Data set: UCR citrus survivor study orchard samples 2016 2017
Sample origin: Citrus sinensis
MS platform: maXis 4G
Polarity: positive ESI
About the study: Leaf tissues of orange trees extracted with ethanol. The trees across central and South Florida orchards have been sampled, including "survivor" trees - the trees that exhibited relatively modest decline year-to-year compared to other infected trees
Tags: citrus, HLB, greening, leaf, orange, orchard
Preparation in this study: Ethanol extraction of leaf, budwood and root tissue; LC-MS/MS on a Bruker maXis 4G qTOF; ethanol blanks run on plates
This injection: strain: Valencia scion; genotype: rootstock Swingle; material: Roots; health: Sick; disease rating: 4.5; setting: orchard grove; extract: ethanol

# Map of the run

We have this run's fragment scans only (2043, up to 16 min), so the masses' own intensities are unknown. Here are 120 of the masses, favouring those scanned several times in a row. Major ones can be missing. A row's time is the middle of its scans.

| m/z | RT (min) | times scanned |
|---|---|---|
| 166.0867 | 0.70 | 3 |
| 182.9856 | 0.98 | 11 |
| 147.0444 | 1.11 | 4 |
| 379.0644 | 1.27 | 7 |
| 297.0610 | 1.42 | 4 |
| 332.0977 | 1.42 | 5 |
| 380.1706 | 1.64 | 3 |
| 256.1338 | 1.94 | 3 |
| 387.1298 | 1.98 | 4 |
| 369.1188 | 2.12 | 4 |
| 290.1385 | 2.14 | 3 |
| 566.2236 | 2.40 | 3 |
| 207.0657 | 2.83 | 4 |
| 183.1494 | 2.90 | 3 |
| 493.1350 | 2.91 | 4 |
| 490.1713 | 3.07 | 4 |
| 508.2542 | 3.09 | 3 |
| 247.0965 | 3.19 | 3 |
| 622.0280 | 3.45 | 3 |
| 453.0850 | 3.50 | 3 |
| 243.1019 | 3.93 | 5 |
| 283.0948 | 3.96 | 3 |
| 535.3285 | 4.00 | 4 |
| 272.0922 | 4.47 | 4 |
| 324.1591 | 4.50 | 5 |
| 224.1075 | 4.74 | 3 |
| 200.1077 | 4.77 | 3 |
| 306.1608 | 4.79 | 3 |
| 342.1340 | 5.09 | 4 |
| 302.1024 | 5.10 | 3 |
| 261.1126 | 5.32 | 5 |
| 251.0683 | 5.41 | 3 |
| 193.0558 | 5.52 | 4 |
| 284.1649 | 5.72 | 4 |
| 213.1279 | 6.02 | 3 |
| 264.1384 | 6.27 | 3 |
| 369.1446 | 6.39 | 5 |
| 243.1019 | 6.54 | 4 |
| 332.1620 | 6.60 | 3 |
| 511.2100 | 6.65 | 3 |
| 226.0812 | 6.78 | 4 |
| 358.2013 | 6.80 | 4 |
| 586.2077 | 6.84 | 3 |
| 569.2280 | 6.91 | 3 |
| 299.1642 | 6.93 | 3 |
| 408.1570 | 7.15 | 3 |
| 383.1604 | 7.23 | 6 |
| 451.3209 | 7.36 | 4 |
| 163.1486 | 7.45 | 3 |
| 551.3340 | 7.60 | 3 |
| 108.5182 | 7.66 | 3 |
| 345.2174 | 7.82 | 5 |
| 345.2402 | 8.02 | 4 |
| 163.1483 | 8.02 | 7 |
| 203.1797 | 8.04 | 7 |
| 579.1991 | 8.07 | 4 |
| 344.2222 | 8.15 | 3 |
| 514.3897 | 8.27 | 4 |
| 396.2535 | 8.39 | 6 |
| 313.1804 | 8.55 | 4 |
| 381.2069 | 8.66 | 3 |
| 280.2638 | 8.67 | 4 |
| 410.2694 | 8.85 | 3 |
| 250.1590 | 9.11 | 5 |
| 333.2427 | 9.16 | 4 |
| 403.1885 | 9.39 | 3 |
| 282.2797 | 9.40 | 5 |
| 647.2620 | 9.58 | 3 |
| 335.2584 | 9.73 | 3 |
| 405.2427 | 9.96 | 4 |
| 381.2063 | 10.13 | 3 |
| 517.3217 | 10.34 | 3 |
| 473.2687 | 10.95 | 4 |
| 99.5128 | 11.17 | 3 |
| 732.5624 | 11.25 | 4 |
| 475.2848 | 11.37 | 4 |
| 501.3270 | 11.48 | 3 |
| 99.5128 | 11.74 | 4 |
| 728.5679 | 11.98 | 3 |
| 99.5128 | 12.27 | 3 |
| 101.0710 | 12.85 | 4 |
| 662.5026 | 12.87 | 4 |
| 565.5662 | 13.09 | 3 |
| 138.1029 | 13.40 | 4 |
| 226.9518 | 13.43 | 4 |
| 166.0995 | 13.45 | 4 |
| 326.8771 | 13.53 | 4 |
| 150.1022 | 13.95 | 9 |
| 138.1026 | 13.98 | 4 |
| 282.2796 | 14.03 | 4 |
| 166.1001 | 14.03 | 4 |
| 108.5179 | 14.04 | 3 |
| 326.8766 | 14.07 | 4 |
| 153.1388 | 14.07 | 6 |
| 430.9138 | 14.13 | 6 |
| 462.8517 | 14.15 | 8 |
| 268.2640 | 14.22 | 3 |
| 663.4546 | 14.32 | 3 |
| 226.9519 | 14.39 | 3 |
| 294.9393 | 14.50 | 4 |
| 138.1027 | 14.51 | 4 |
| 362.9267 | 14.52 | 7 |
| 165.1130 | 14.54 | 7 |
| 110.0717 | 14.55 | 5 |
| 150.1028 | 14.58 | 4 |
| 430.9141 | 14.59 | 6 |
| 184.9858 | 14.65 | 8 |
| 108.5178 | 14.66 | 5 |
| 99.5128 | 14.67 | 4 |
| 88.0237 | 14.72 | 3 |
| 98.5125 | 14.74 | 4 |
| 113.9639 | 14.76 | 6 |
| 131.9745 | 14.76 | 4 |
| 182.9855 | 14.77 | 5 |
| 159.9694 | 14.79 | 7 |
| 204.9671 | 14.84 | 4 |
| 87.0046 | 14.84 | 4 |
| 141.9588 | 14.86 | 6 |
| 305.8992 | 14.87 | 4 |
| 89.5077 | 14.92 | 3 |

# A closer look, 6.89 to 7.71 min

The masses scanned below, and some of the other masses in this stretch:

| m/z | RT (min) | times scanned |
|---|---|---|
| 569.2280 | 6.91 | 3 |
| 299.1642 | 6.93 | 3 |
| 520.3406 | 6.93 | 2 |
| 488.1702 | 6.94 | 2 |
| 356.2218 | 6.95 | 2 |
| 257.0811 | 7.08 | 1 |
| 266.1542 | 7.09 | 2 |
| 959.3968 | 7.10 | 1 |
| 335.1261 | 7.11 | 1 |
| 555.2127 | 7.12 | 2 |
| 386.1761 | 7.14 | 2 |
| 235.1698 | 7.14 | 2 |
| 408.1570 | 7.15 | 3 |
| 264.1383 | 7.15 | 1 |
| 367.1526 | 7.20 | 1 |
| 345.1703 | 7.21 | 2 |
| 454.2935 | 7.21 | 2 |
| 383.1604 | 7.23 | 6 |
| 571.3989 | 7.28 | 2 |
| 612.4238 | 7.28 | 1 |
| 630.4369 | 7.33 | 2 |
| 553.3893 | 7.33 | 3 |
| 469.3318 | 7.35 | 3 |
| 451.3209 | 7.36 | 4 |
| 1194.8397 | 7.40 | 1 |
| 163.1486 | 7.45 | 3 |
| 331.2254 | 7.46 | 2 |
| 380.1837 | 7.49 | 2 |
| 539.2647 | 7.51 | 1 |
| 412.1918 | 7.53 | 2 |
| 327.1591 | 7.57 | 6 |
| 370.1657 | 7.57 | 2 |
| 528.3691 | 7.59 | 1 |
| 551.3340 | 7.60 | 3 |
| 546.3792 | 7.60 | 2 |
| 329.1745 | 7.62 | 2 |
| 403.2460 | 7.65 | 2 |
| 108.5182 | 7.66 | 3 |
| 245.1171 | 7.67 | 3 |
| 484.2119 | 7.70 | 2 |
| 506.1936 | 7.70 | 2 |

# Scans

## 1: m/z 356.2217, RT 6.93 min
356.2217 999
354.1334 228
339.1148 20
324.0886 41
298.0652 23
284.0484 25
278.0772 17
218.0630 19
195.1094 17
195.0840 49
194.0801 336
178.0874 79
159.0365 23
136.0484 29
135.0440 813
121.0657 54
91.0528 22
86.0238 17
The ion is C22H30NO3+.
Peak formulas, by exact mass: 356.2217 C22H30NO3+ (precursor) | 194.0801 C10H12NO3+ loss of C12H18 | 178.0874 C10H12NO2+ loss of C12H18O | 135.0440 C8H7O2+ | 121.0657 C8H9O+

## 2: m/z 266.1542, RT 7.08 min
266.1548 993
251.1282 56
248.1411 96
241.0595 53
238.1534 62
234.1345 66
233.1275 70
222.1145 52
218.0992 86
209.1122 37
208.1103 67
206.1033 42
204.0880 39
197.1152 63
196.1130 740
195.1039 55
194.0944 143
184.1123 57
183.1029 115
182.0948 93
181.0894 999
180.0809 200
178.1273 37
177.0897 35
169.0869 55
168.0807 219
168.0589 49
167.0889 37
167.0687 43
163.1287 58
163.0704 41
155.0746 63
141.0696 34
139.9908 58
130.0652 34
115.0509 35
The ion is C18H20NO+.
Peak formulas, by exact mass: 266.1548 C18H20NO+ (precursor) | 248.1411 C18H18N+ loss of H2O | 208.1103 C15H14N+ loss of C3H6O | 196.1130 C14H14N+ loss of C4H6O | 194.0944 C14H12N+ loss of C4H8O | 184.1123 C13H14N+ loss of C5H6O | 180.0809 C13H10N+ loss of C5H10O | 168.0807 C12H10N+ loss of C6H10O

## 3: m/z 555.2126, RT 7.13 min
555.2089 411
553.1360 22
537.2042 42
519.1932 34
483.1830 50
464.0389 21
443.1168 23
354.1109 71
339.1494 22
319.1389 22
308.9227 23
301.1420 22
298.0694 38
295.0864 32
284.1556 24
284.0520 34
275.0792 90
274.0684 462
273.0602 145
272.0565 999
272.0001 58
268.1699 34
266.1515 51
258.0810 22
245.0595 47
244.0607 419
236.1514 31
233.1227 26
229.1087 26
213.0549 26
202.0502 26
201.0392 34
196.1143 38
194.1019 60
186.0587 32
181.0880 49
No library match. Tentative formulas, best first: C24H35N4O9S+, score 0.14.

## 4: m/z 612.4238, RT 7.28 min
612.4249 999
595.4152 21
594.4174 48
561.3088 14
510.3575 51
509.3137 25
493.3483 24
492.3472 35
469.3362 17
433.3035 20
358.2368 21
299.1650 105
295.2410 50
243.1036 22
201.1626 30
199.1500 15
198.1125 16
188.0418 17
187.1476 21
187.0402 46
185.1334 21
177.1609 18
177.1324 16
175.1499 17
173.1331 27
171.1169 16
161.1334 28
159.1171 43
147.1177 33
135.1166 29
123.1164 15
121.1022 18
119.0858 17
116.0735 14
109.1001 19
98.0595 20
The ion is C37H58NO6+.
Peak formulas, by exact mass: 612.4249 C37H58NO6+ (precursor) | 594.4174 C37H56NO5+ loss of H2O | 510.3575 C32H48NO4+ loss of C5H10O2 | 492.3472 C32H46NO3+ loss of C5H12O3 | 358.2368 C22H32NO3+ | 299.1650 C19H23O3+ | 295.2410 C22H31+ | 201.1626 C15H21+ | 198.1125 C10H16NO3+ | 187.1476 C14H19+ | 187.0402 C11H7O3+ | 185.1334 C14H17+ | 173.1331 C13H17+ | 171.1169 C13H15+ | 161.1334 C12H17+ | 159.1171 C12H15+ | 147.1177 C11H15+ | 135.1166 C10H15+ | 123.1164 C9H15+ | 121.1022 C9H13+ | 119.0858 C9H11+ | 109.1001 C8H13+ | 98.0595 C5H8NO+

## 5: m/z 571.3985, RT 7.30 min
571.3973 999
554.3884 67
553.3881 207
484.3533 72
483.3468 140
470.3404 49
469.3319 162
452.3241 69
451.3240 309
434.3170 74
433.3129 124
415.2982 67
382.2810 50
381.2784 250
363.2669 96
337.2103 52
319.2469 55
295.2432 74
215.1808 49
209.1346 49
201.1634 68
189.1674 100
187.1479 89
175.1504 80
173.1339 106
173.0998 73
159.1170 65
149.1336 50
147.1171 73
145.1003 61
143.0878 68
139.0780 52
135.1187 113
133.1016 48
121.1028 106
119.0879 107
The ion is C35H55O6+.
Peak formulas, by exact mass: 571.3973 C35H55O6+ (precursor) | 553.3881 C35H53O5+ loss of H2O | 483.3468 C31H47O4+ loss of C4H8O2 | 469.3319 C30H45O4+ loss of C5H10O2 | 451.3240 C30H43O3+ loss of C5H12O3 | 381.2784 C26H37O2+ loss of C9H18O4 | 363.2669 C26H35O+ | 319.2469 C17H35O5+ | 295.2432 C22H31+ | 215.1808 C16H23+ | 201.1634 C15H21+ | 187.1479 C14H19+ | 159.1170 C12H15+ | 149.1336 C11H17+ | 147.1171 C11H15+ | 145.1003 C11H13+ | 133.1016 C10H13+

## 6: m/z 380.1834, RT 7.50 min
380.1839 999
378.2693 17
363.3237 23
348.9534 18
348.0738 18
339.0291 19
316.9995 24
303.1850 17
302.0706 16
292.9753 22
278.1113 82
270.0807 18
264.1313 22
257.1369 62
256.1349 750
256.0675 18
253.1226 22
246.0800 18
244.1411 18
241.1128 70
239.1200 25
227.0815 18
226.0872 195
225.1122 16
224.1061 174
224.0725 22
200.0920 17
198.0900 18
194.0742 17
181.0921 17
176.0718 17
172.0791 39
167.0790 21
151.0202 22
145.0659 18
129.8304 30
Ion C21H27NNaO4+, likely [M+Na]+ of C21H27NO4; structure open. Likely class: Quinolines and derivatives.
Peak formulas, by exact mass: 380.1839 C21H27NNaO4+ (precursor) | 256.1349 C16H18NO2+ loss of C5H9NaO2 | 226.0872 C14H12NO2+ loss of C7H15NaO2

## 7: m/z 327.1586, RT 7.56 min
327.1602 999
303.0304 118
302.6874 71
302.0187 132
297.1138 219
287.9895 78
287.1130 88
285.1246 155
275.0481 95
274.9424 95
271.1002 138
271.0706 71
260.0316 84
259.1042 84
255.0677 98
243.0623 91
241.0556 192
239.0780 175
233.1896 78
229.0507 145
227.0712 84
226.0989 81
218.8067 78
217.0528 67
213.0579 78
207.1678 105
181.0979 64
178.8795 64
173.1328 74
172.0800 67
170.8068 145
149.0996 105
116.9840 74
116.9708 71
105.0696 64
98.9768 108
Tentative composition C20H23O4+. Much of the strong signal is not assigned to this ion.

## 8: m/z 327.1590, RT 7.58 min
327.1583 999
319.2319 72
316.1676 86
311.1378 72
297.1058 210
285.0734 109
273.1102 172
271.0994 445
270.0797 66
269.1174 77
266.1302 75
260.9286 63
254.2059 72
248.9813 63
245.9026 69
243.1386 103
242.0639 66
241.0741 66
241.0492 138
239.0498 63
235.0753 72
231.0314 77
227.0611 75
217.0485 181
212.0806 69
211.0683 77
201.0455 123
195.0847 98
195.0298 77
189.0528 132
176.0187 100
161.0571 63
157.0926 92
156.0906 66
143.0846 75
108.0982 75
Tentative composition C20H23O4+.

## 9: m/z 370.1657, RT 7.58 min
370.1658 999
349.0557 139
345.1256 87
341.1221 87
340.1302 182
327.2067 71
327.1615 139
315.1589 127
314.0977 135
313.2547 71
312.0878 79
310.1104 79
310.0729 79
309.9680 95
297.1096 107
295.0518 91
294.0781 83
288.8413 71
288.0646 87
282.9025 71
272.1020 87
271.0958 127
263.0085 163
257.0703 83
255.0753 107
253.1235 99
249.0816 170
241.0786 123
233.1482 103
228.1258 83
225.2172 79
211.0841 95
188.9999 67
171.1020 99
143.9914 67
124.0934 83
Tentative composition C21H24NO5+. A better scan would help confirm this.

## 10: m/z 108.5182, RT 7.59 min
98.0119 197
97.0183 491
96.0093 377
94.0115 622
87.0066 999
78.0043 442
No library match. No confident formula.

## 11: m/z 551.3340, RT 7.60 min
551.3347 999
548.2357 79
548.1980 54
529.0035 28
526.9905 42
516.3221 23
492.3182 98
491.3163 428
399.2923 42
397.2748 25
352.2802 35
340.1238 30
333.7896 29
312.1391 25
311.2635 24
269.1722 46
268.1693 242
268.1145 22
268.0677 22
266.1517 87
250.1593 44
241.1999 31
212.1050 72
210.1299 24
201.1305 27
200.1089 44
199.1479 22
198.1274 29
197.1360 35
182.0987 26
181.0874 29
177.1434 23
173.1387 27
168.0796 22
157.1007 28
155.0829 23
Tentative composition C32H48NaO6+.

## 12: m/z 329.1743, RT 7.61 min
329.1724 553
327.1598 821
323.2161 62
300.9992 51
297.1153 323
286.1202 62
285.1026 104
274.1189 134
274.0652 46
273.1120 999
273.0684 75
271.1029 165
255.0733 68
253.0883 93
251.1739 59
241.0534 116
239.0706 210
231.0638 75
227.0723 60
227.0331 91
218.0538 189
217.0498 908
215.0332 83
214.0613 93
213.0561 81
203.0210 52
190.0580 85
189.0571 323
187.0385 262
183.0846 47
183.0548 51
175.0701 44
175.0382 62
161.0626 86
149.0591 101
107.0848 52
Ion C20H25O4+, likely [M+H]+ of C20H24O4; structure open.
Peak formulas, by exact mass: 329.1724 C20H25O4+ (precursor) | 273.1120 C16H17O4+ loss of C4H8 | 231.0638 C13H11O4+ loss of C7H14 | 217.0498 C12H9O4+ loss of C8H16 | 215.0332 C12H7O4+ loss of C8H18 | 213.0561 C13H9O3+ loss of C7H16O | 187.0385 C11H7O3+ loss of C9H18O | 175.0382 C10H7O3+ loss of C10H18O | 149.0591 C9H9O2+ loss of C11H16O2 | 107.0848 C8H11+

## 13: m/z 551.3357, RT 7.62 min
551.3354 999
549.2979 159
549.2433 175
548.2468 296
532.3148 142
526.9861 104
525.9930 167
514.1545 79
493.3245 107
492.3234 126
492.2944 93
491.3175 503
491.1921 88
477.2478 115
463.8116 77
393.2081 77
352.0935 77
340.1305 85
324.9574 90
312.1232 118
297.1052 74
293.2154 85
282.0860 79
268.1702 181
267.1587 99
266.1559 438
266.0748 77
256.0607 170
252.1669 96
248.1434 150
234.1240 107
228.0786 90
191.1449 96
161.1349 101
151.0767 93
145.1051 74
Tentative composition C32H48NaO6+. A better scan would help confirm this. Much of the strong signal is not assigned to this ion.

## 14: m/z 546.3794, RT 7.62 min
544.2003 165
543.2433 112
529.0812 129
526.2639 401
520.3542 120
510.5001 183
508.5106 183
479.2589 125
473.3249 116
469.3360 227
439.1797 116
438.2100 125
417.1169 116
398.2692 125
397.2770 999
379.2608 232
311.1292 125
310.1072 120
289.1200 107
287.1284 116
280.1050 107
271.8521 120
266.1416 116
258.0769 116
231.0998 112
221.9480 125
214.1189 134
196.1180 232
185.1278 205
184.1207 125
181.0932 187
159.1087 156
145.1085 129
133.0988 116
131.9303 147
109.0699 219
Tentative composition C32H52NO6+. A better scan would help confirm this. Much of the strong signal is not assigned to this ion.

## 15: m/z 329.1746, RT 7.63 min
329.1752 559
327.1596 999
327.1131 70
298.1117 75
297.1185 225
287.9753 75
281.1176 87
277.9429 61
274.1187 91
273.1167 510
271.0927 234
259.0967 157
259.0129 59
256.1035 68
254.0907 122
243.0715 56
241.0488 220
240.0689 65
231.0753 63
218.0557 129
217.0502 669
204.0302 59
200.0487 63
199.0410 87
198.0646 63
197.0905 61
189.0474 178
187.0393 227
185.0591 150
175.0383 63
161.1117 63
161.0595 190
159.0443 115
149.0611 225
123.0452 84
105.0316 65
The ion is C20H25O4+.

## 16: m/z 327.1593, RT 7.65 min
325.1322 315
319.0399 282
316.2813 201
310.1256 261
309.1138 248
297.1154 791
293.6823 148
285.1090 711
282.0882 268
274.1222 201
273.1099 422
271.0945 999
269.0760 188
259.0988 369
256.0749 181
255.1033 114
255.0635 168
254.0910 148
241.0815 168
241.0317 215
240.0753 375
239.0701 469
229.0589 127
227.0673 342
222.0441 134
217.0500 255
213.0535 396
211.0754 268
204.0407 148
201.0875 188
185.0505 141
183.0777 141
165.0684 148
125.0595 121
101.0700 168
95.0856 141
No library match. No confident formula. Losses from the precursor: C4H8 to 271.0945. Small ions: 101.0700 C4H9N2O+, 95.0856 C7H11+.

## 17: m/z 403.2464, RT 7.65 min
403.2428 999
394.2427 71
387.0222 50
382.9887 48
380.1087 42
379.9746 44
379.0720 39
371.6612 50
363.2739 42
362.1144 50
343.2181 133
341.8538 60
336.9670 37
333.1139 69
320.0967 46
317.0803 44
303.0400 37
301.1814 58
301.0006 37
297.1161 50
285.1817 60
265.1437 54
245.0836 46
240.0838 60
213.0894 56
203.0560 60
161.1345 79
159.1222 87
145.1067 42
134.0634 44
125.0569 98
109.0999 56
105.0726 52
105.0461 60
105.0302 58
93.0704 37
Tentative composition C22H36NaO5+. A better scan would help confirm this.

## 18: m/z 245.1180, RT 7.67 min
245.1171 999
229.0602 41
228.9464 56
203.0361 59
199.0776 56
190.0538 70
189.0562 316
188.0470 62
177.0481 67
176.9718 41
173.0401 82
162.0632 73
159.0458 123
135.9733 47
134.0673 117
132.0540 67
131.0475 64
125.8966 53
Tentative composition C15H17O3+.

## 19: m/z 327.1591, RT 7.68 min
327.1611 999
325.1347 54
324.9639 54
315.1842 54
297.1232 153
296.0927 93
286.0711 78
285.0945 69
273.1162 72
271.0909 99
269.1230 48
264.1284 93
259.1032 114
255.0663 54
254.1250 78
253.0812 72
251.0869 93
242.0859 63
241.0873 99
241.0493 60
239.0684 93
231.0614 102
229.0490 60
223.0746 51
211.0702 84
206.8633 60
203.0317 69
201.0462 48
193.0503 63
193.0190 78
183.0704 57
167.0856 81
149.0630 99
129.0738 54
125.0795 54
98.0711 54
Tentative composition C20H23O4+.

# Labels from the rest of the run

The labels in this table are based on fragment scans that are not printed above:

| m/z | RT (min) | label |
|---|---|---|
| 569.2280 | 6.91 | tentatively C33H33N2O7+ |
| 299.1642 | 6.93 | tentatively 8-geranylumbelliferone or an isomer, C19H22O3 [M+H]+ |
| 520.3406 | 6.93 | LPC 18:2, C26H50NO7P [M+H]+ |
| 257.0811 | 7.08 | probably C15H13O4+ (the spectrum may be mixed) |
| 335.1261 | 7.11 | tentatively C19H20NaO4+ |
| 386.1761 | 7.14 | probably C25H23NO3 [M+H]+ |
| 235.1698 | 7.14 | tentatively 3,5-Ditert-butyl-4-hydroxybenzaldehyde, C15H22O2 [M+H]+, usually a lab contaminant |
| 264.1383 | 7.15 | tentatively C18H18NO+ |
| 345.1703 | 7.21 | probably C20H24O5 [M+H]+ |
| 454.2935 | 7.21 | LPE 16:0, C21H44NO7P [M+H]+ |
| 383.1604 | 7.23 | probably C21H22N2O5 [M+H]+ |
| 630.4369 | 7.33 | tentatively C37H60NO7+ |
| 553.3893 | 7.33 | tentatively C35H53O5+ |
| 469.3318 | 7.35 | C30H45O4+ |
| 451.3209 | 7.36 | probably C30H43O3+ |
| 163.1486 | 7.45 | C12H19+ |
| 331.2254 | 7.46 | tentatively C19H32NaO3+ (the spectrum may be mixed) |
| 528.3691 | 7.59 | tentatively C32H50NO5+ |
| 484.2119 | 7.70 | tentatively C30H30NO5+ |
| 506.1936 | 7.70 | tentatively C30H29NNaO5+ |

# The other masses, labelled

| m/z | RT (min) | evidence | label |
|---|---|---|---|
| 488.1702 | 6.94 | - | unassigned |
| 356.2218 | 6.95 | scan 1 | C22H30NO3+ |
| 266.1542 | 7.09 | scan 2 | C18H20NO+ |
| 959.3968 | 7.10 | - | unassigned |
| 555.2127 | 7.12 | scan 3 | unassigned |
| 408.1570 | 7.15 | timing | probably [M+Na]+ of the molecule that gives 386.1761 (C25H23NO3) |
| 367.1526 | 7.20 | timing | probably [M+Na]+ of the molecule that gives 345.1703 (C20H24O5) |
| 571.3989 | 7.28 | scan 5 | C35H55O6+ |
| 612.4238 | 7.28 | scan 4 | C37H58NO6+ |
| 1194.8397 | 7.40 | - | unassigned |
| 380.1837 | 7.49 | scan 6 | probably C21H27NO4 [M+Na]+ |
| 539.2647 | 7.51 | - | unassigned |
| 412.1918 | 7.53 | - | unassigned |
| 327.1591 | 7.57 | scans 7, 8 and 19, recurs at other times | tentatively C20H23O4+ (the spectrum may be mixed) (perhaps background, or a peak's tail) |
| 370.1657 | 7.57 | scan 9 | tentatively C21H24NO5+ |
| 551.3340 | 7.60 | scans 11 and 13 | tentatively C32H48NaO6+ |
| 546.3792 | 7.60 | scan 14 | tentatively C32H52NO6+ (the spectrum may be mixed) |
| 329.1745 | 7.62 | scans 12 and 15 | probably C20H24O4 [M+H]+ |
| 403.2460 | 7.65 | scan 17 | tentatively C22H36NaO5+ |
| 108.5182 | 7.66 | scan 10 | unassigned |
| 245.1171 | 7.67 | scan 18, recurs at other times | tentatively C15H17O3+ (perhaps background, or a peak's tail) |

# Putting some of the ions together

- At 7.14 min, 2 masses probably come from one molecule, C25H23NO3: 386.1761 [M+H]+ and 408.1570 [M+Na]+.
- At 7.21 min, 2 masses probably come from one molecule, C20H24O5: 345.1703 [M+H]+ and 367.1526 [M+Na]+.